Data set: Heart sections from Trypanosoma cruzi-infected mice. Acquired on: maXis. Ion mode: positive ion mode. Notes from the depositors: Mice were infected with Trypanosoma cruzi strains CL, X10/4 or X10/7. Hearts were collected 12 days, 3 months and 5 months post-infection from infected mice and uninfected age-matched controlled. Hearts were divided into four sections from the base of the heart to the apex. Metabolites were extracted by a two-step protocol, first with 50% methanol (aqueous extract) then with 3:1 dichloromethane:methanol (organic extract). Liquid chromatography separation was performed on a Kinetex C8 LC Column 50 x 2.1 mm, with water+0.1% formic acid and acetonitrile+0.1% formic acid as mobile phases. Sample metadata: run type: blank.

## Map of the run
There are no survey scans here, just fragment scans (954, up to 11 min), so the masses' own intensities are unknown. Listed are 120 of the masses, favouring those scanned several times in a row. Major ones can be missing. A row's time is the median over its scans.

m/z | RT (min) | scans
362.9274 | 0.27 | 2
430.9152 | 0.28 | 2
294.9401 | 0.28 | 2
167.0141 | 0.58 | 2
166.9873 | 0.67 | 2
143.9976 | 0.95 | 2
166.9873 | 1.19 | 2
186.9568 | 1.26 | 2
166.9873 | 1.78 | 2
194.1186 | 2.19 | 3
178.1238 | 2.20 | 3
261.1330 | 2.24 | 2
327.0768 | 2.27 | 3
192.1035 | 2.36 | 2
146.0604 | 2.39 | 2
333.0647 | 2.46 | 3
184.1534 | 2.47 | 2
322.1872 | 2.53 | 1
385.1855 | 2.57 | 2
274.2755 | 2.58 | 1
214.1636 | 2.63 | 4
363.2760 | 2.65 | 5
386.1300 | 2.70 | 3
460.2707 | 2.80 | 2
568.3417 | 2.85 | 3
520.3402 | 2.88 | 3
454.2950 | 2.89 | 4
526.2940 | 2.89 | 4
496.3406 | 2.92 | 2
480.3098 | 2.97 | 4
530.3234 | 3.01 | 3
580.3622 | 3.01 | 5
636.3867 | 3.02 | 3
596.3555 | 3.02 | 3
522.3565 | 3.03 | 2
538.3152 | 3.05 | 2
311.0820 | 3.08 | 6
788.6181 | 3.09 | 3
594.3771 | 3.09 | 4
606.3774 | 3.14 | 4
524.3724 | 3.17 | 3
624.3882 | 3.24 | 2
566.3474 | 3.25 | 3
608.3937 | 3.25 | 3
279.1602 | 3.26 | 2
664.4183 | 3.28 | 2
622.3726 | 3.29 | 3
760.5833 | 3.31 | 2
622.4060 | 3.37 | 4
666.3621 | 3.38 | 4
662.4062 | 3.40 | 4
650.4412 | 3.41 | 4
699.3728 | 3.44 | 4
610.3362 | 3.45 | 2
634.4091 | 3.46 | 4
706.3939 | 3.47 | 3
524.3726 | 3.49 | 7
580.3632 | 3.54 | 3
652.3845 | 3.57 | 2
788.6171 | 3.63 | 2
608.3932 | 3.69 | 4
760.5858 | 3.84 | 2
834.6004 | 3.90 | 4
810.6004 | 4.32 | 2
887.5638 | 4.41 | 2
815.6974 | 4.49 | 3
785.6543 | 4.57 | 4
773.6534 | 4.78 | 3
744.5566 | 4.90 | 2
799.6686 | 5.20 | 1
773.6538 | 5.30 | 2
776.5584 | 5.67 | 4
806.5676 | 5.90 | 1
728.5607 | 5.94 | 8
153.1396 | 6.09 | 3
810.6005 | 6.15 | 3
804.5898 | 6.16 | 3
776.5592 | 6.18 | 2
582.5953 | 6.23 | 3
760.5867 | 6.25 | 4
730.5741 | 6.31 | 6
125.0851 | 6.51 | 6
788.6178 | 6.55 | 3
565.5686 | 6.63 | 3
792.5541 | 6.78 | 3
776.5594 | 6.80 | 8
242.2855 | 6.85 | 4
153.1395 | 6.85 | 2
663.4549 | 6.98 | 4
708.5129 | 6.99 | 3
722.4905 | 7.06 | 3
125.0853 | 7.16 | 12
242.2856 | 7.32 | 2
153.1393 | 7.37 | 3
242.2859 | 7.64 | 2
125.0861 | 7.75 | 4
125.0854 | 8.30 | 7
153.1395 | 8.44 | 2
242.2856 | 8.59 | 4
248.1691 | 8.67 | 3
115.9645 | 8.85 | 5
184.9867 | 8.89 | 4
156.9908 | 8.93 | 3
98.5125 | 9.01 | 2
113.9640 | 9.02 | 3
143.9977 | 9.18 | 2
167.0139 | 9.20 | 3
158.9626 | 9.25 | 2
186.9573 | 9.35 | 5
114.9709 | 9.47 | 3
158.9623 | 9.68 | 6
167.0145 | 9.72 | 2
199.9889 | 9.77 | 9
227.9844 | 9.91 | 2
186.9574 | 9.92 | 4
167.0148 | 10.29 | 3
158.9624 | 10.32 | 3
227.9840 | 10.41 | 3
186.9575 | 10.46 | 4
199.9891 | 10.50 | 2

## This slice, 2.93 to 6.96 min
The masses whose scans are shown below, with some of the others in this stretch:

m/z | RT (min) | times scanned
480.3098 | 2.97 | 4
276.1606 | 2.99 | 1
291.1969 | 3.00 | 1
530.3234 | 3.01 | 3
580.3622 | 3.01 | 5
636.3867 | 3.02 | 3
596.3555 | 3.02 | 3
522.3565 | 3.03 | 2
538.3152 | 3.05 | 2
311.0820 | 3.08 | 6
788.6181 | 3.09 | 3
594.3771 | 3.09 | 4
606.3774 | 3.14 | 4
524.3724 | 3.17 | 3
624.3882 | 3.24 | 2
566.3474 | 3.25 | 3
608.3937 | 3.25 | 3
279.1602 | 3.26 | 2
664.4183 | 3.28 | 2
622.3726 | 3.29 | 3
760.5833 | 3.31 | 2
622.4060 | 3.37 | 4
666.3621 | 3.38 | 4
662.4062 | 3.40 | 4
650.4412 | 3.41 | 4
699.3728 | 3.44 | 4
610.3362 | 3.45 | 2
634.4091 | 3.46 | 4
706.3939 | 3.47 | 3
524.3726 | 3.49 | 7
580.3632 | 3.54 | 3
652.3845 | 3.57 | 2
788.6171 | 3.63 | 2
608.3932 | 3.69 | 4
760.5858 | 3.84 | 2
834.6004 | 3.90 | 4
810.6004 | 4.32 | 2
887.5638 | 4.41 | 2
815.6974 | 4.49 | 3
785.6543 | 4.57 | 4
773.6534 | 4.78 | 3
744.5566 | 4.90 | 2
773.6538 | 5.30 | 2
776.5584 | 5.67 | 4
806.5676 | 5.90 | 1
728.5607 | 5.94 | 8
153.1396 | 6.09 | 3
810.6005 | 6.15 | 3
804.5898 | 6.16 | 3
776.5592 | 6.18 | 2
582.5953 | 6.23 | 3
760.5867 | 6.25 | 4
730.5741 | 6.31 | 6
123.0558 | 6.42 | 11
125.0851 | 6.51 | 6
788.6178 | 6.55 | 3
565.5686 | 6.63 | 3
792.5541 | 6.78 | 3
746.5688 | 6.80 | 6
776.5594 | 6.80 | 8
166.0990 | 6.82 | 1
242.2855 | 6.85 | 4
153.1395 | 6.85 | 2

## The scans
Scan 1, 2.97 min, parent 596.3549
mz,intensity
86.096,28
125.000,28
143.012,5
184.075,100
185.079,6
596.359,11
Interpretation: Probably PC 20:1;O2, C28H54NO10P, as [M+H]+.
Assigned peaks:
596.359 = C28H55NO10P+ precursor
143.012 = C2H8O5P+
86.096 = C5H12N+

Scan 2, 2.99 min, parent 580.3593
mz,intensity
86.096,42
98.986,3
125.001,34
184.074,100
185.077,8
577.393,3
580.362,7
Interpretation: Ion C28H55NO9P+, likely [M+H]+ of C28H54NO9P; structure open. Class: Glycerophospholipids.
Assigned peaks:
580.362 = C28H55NO9P+ precursor
86.096 = C5H12N+

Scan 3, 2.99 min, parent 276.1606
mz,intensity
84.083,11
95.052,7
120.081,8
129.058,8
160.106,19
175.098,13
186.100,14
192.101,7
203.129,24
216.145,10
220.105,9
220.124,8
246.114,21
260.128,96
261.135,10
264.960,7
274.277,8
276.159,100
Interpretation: Ion C16H22NO3+, likely [M+H]+ of C16H21NO3; structure open.
Assigned peaks:
276.159 = C16H22NO3+ precursor
261.135 = C15H19NO3+•
260.128 = C15H18NO3+ (CH4 lost)
246.114 = C14H16NO3+ (C2H6 lost)
192.101 = C11H14NO2+ (C5H8O lost)
120.081 = C8H10N+

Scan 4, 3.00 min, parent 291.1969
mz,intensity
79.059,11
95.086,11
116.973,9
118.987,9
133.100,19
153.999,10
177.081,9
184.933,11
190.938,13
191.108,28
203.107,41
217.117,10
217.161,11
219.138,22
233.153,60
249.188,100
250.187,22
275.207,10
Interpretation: Best ion formula, uncertain: C18H27O3+. This scan alone may not settle the call.

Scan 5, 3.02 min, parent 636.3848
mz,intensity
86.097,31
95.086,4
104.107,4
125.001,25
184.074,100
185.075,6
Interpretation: Best ion formula, uncertain: C31H59NO10P+.
Assigned peaks:
95.086 = C7H11+
86.097 = C5H12N+

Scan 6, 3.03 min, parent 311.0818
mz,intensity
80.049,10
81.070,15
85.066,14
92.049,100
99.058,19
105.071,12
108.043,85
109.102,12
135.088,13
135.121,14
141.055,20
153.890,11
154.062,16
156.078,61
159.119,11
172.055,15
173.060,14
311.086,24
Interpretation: [M+H]+ of C12H14N4O4S, probably Sulfadimethoxine, COc1cc(NS(=O)(=O)c2ccc(N)cc2)nc(OC)n1.
Assigned peaks:
154.062 = C6H8N3O2+ (piece *Nc1cc(OC)nc(OC)n1)
141.055 = C7H9O3+
109.102 = C8H13+
92.049 = C6H6N+ (piece *c1ccc(N)cc1)
85.066 = C5H9O+
81.070 = C6H9+
80.049 = C5H6N+
Ranked candidates for C12H14N4O4S [M+H]+:
Sulfadimethoxine, COc1cc(NS(=O)(=O)c2ccc(N)cc2)nc(OC)n1 0.78
sulphamoprine, COc1cc(OC)nc(NS(=O)(=O)c2ccc(N)cc2)n1 0.06
Sulfadoxine, COc1ncnc(NS(=O)(=O)c2ccc(N)cc2)c1OC 0.04
none of these 0.12

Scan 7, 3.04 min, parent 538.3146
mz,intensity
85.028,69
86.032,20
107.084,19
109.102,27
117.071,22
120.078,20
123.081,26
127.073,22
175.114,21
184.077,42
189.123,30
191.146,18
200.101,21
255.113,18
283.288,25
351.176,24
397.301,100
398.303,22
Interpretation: Best ion formula, uncertain: C25H49NO9P+. This scan alone may not settle the call.

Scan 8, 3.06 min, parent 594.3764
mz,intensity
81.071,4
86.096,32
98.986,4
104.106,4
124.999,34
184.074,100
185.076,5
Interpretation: Probably PC 21:1;O, C29H57NO9P, as [M]+.
Assigned peaks:
86.096 = C5H12N+

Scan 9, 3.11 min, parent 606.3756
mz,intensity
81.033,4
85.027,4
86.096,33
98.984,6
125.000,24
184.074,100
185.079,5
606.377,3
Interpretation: A weak lead: PC 22:2;O, C30H56NO9P, [M+H]+.
Assigned peaks:
606.377 = C30H57NO9P+ precursor
98.984 = H4O4P+
86.096 = C5H12N+

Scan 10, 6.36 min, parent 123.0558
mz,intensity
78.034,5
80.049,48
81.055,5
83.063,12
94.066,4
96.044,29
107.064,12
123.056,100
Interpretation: [M+H]+ of C6H6N2O, probably Nicotinamide, NC(=O)c1cccnc1. Class: Pyridines and derivatives.
Assigned peaks:
123.056 = C6H7N2O+ precursor
96.044 = C5H6NO+ (HCN lost)
80.049 = C5H6N+ (HNCO lost)
78.034 = C5H4N+ (CH3NO lost)
Ranked candidates for C6H6N2O [M+H]+:
Nicotinamide, NC(=O)c1cccnc1 0.89
none of these 0.11

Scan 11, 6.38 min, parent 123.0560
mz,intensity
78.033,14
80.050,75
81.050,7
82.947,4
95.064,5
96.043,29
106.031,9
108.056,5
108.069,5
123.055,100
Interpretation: Tentatively Nicotinamide, NC(=O)c1cccnc1 (C6H6N2O, [M+H]+). This scan alone may not settle the call.
Assigned peaks:
123.055 = C6H7N2O+ precursor
80.050 = C5H6N+ (HNCO lost)
78.033 = C5H4N+ (CH3NO lost)
Ranked candidates:
Nicotinamide, NC(=O)c1cccnc1 as [M+H]+ 0.52
Isonicotinamide, NC(=O)c1ccncc1 as [M+H]+ 0.10
pyridin-1-ium-1-carboxamide, NC(=O)[n+]1ccccc1 as [M+H]+ 0.03
none of these 0.35

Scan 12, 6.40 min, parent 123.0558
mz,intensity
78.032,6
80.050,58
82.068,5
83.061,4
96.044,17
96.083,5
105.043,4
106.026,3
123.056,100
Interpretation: [M+H]+ of C6H6N2O, probably Nicotinamide, NC(=O)c1cccnc1. Class: Pyridines and derivatives.
Assigned peaks:
123.056 = C6H7N2O+ precursor
96.044 = C5H6NO+ (HCN lost)
80.050 = C5H6N+ (HNCO lost)
Ranked candidates for C6H6N2O [M+H]+:
Nicotinamide, NC(=O)c1cccnc1 0.88
none of these 0.12

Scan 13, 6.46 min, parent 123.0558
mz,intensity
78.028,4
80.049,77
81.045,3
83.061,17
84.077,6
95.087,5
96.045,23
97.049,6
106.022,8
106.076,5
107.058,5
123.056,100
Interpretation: [M+H]+ of C6H6N2O, probably Nicotinamide, NC(=O)c1cccnc1. Class: Pyridines and derivatives. This scan alone may not settle the call.
Assigned peaks:
123.056 = C6H7N2O+ precursor
96.045 = C5H6NO+ (HCN lost)
81.045 = C4H5N2+ (C2H2O lost)
80.049 = C5H6N+ (HNCO lost)
Ranked candidates for C6H6N2O [M+H]+:
Nicotinamide, NC(=O)c1cccnc1 0.81
Isonicotinamide, NC(=O)c1ccncc1 0.05
none of these 0.14

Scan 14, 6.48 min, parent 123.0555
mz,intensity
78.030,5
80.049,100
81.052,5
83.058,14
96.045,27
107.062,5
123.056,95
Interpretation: [M+H]+ of C6H6N2O, probably Nicotinamide, NC(=O)c1cccnc1. Class: Pyridines and derivatives.
Assigned peaks:
123.056 = C6H7N2O+ precursor
96.045 = C5H6NO+ (HCN lost)
80.049 = C5H6N+ (HNCO lost)
Ranked candidates for C6H6N2O [M+H]+:
Nicotinamide, NC(=O)c1cccnc1 0.86
none of these 0.14

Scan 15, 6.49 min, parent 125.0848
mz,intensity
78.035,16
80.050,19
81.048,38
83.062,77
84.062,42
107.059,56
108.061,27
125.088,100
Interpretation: Fragments with one fitting formula: 83.062 C4H7N2+, 80.050 C5H6N+, 78.035 C5H4N+.

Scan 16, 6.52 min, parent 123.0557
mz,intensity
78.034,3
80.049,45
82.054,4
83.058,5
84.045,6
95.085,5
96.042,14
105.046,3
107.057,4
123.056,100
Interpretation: [M+H]+ of C6H6N2O, probably Nicotinamide, NC(=O)c1cccnc1. Class: Pyridines and derivatives.
Assigned peaks:
123.056 = C6H7N2O+ precursor
105.046 = C6H5N2+ (H2O lost)
84.045 = C4H6NO+ (C2HN lost)
80.049 = C5H6N+ (HNCO lost)
78.034 = C5H4N+ (CH3NO lost)
Ranked candidates for C6H6N2O [M+H]+:
Nicotinamide, NC(=O)c1cccnc1 0.86
none of these 0.14

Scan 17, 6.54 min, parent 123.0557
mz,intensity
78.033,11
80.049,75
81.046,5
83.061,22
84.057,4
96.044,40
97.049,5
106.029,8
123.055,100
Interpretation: [M+H]+ of C6H6N2O, probably Nicotinamide, NC(=O)c1cccnc1.
Assigned peaks:
123.055 = C6H7N2O+ precursor
106.029 = C6H4NO+ (NH3 lost)
96.044 = C5H6NO+ (HCN lost)
81.046 = C4H5N2+ (C2H2O lost)
80.049 = C5H6N+ (HNCO lost)
78.033 = C5H4N+ (CH3NO lost)
Ranked candidates for C6H6N2O [M+H]+:
Nicotinamide, NC(=O)c1cccnc1 0.88
none of these 0.12

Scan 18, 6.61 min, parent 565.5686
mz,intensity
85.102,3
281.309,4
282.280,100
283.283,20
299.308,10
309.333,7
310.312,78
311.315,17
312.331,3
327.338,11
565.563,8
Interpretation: [M+H]+ of C36H72N2O2; probably N-[2-(hexadecanoylamino)ethyl]octadecanamide, CCCCCCCCCCCCCCCCCC(=O)NCCNC(=O)CCCCCCCCCCCCCCC or a near isomer.
Assigned peaks:
565.563 = C36H73N2O2+ precursor
327.338 = C20H43N2O+
310.312 = C20H40NO+
299.308 = C18H39N2O+
282.280 = C18H36NO+

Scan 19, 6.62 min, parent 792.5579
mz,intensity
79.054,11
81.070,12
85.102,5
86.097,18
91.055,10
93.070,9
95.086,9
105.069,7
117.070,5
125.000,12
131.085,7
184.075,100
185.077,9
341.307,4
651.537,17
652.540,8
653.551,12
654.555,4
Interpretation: Best ion formula, uncertain: C45H79NO8P+. This scan alone may not settle the call.
Assigned peaks:
653.551 = C43H73O4+
651.537 = C43H71O4+
341.307 = C21H41O3+
131.085 = C10H11+
117.070 = C9H9+
105.069 = C8H9+
95.086 = C7H11+
93.070 = C7H9+
91.055 = C7H7+
86.097 = C5H12N+
85.102 = C6H13+
81.070 = C6H9+
79.054 = C6H7+

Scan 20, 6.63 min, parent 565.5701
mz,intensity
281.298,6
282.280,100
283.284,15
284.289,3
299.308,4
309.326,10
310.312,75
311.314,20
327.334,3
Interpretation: [M+H]+ of C36H72N2O2; probably N-[2-(hexadecanoylamino)ethyl]octadecanamide, CCCCCCCCCCCCCCCCCC(=O)NCCNC(=O)CCCCCCCCCCCCCCC or a near isomer.
Assigned peaks:
310.312 = C20H40NO+
309.326 = C20H41N2+
282.280 = C18H36NO+

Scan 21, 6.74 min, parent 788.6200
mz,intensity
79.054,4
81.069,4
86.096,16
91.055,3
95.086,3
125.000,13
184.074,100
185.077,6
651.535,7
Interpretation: Lipid: PC 36:1 (C44H86NO8P, [M+H]+).
Assigned peaks:
86.096 = C5H12N+

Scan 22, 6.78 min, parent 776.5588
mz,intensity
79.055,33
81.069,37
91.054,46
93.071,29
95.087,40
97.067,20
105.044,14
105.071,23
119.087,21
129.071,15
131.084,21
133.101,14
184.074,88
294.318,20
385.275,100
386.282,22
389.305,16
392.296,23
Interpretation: The ion is C45H79NO7P+.
Assigned peaks:
389.305 = C25H41O3+
385.275 = C25H37O3+
294.318 = C20H40N+
133.101 = C10H13+
129.071 = C10H9+
119.087 = C9H11+
105.071 = C8H9+
95.087 = C7H11+
93.071 = C7H9+
91.054 = C7H7+
79.055 = C6H7+

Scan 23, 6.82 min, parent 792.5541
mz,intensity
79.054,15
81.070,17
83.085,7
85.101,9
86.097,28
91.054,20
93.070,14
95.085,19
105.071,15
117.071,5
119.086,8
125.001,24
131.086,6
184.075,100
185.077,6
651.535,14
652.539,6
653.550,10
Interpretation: The ion is C45H79NO8P+. This scan alone may not settle the call.
Assigned peaks:
653.550 = C43H73O4+
651.535 = C43H71O4+
131.086 = C10H11+
119.086 = C9H11+
117.071 = C9H9+
105.071 = C8H9+
95.085 = C7H11+
93.070 = C7H9+
91.054 = C7H7+
86.097 = C5H12N+
85.101 = C6H13+
83.085 = C6H11+
81.070 = C6H9+
79.054 = C6H7+

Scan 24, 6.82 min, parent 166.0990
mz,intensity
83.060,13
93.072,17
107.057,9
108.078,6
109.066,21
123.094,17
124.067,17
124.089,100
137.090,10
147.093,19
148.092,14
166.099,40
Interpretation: Precursor loses C2H2O to 124.089, HNCO to 123.094. Fragments with one fitting formula: 109.066 C7H9O+.

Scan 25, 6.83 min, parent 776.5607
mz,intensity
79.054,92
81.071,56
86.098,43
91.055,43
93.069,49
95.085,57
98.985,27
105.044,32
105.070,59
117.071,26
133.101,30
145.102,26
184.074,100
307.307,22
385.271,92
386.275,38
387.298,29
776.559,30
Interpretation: The ion is C45H79NO7P+. Class: Glycerophospholipids.
Assigned peaks:
776.559 = C45H79NO7P+ precursor
385.271 = C18H42O6P+
145.102 = C11H13+
133.101 = C10H13+
117.071 = C9H9+
105.070 = C8H9+
98.985 = H4O4P+
95.085 = C7H11+
93.069 = C7H9+
91.055 = C7H7+
81.071 = C6H9+
79.054 = C6H7+

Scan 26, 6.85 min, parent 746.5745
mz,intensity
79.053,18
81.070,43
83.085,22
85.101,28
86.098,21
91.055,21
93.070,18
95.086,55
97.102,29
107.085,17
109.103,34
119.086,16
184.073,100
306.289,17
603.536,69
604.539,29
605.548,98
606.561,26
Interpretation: Best ion formula, uncertain: C41H81NO8P+.
Assigned peaks:
606.561 = C35H77NO4P+
605.548 = C39H73O4+
603.536 = C39H71O4+
119.086 = C9H11+
107.085 = C8H11+
97.102 = C7H13+
95.086 = C7H11+
93.070 = C7H9+
91.055 = C7H7+
86.098 = C5H12N+
85.101 = C6H13+
83.085 = C6H11+
81.070 = C6H9+
79.053 = C6H7+

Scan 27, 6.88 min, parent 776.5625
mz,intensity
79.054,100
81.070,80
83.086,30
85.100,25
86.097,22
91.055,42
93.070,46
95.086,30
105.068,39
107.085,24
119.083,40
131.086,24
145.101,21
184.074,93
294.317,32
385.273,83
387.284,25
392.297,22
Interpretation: The ion is C45H79NO7P+.
Assigned peaks:
392.297 = C27H38NO+
294.317 = C20H40N+
145.101 = C11H13+
131.086 = C10H11+
107.085 = C8H11+
95.086 = C7H11+
93.070 = C7H9+
91.055 = C7H7+
86.097 = C5H12N+
85.100 = C6H13+
83.086 = C6H11+
81.070 = C6H9+
79.054 = C6H7+

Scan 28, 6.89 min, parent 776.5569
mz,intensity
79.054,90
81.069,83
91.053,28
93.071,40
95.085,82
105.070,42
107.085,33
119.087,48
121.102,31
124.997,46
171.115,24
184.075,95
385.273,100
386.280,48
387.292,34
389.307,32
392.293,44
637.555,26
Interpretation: The ion is C45H79NO7P+. Class: Glycerophospholipids.
Assigned peaks:
637.555 = C43H73O3+
389.307 = C25H41O3+
387.292 = C25H39O3+
386.280 = C21H41NO3P+
121.102 = C9H13+
119.087 = C9H11+
107.085 = C8H11+
105.070 = C8H9+
95.085 = C7H11+
93.071 = C7H9+
91.053 = C7H7+
81.069 = C6H9+
79.054 = C6H7+

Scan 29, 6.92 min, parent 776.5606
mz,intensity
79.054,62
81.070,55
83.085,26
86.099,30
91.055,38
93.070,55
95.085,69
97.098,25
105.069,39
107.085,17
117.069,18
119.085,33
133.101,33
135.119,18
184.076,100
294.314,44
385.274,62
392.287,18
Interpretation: The ion is C45H79NO7P+.
Assigned peaks:
294.314 = C20H40N+
133.101 = C10H13+
119.085 = C9H11+
107.085 = C8H11+
105.069 = C8H9+
95.085 = C7H11+
93.070 = C7H9+
91.055 = C7H7+
83.085 = C6H11+
81.070 = C6H9+
79.054 = C6H7+

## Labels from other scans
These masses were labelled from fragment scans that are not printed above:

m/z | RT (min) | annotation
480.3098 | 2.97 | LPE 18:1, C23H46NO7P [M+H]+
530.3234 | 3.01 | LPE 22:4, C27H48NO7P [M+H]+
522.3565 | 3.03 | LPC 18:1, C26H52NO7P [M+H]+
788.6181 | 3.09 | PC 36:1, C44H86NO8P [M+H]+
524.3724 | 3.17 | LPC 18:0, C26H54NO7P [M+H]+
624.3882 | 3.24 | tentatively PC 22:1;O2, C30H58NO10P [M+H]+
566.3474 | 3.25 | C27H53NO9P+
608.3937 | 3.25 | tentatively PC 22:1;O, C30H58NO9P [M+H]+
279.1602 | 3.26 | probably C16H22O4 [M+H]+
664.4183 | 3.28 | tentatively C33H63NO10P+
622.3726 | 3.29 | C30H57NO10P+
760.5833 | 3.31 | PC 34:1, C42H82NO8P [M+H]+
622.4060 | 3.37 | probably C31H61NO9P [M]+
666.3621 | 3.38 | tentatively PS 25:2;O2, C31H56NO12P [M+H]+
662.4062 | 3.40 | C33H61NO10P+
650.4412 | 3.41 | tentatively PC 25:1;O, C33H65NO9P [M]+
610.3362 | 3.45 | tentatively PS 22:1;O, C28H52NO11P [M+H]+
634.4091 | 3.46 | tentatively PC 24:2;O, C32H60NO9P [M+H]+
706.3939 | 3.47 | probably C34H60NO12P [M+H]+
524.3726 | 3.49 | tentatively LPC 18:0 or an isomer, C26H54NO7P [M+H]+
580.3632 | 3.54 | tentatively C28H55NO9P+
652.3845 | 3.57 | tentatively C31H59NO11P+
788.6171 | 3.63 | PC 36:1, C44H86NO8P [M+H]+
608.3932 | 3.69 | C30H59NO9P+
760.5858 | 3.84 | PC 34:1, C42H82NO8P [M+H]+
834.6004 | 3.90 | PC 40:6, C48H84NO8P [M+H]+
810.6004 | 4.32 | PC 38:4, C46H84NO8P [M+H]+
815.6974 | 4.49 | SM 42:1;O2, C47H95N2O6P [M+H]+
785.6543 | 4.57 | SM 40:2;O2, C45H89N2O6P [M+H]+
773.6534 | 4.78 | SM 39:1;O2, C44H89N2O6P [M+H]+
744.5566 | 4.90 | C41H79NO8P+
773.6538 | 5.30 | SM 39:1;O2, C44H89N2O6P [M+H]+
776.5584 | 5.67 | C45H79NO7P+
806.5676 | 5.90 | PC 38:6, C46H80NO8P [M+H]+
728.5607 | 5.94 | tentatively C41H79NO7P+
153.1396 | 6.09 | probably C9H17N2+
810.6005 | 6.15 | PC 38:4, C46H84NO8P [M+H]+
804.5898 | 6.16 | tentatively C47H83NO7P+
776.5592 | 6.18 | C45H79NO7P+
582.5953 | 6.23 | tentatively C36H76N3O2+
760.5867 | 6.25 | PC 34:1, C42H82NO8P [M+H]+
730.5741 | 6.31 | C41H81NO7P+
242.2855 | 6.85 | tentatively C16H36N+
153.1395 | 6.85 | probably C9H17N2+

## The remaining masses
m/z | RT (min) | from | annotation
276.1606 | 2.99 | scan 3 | probably C16H21NO3 [M+H]+
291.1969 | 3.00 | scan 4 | tentatively C18H27O3+
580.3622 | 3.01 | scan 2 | probably C28H54NO9P [M+H]+
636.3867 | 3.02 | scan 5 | tentatively C31H59NO10P+
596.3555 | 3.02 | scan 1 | likely PC 20:1;O2, C28H54NO10P [M+H]+
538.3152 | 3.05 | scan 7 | tentatively C25H49NO9P+
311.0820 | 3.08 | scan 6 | likely Sulfadimethoxine, C12H14N4O4S [M+H]+, often an added standard
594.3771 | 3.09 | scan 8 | likely PC 21:1;O, C29H57NO9P [M]+
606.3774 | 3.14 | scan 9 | tentatively PC 22:2;O, C30H56NO9P [M+H]+
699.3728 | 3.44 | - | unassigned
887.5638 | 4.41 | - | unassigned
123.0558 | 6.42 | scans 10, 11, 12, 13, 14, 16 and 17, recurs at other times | likely Nicotinamide, C6H6N2O [M+H]+ (perhaps background, or a peak's tail)
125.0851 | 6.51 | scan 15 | unassigned
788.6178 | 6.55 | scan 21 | PC 36:1, C44H86NO8P [M+H]+
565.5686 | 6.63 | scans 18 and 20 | likely N-[2-(hexadecanoylamino)ethyl]octadecanamide or an isomer, C36H72N2O2 [M+H]+, usually a lab contaminant
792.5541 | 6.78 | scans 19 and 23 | tentatively C45H79NO8P+
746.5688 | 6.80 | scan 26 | tentatively C41H81NO8P+
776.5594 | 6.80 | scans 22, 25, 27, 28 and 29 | C45H79NO7P+
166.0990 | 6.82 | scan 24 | unassigned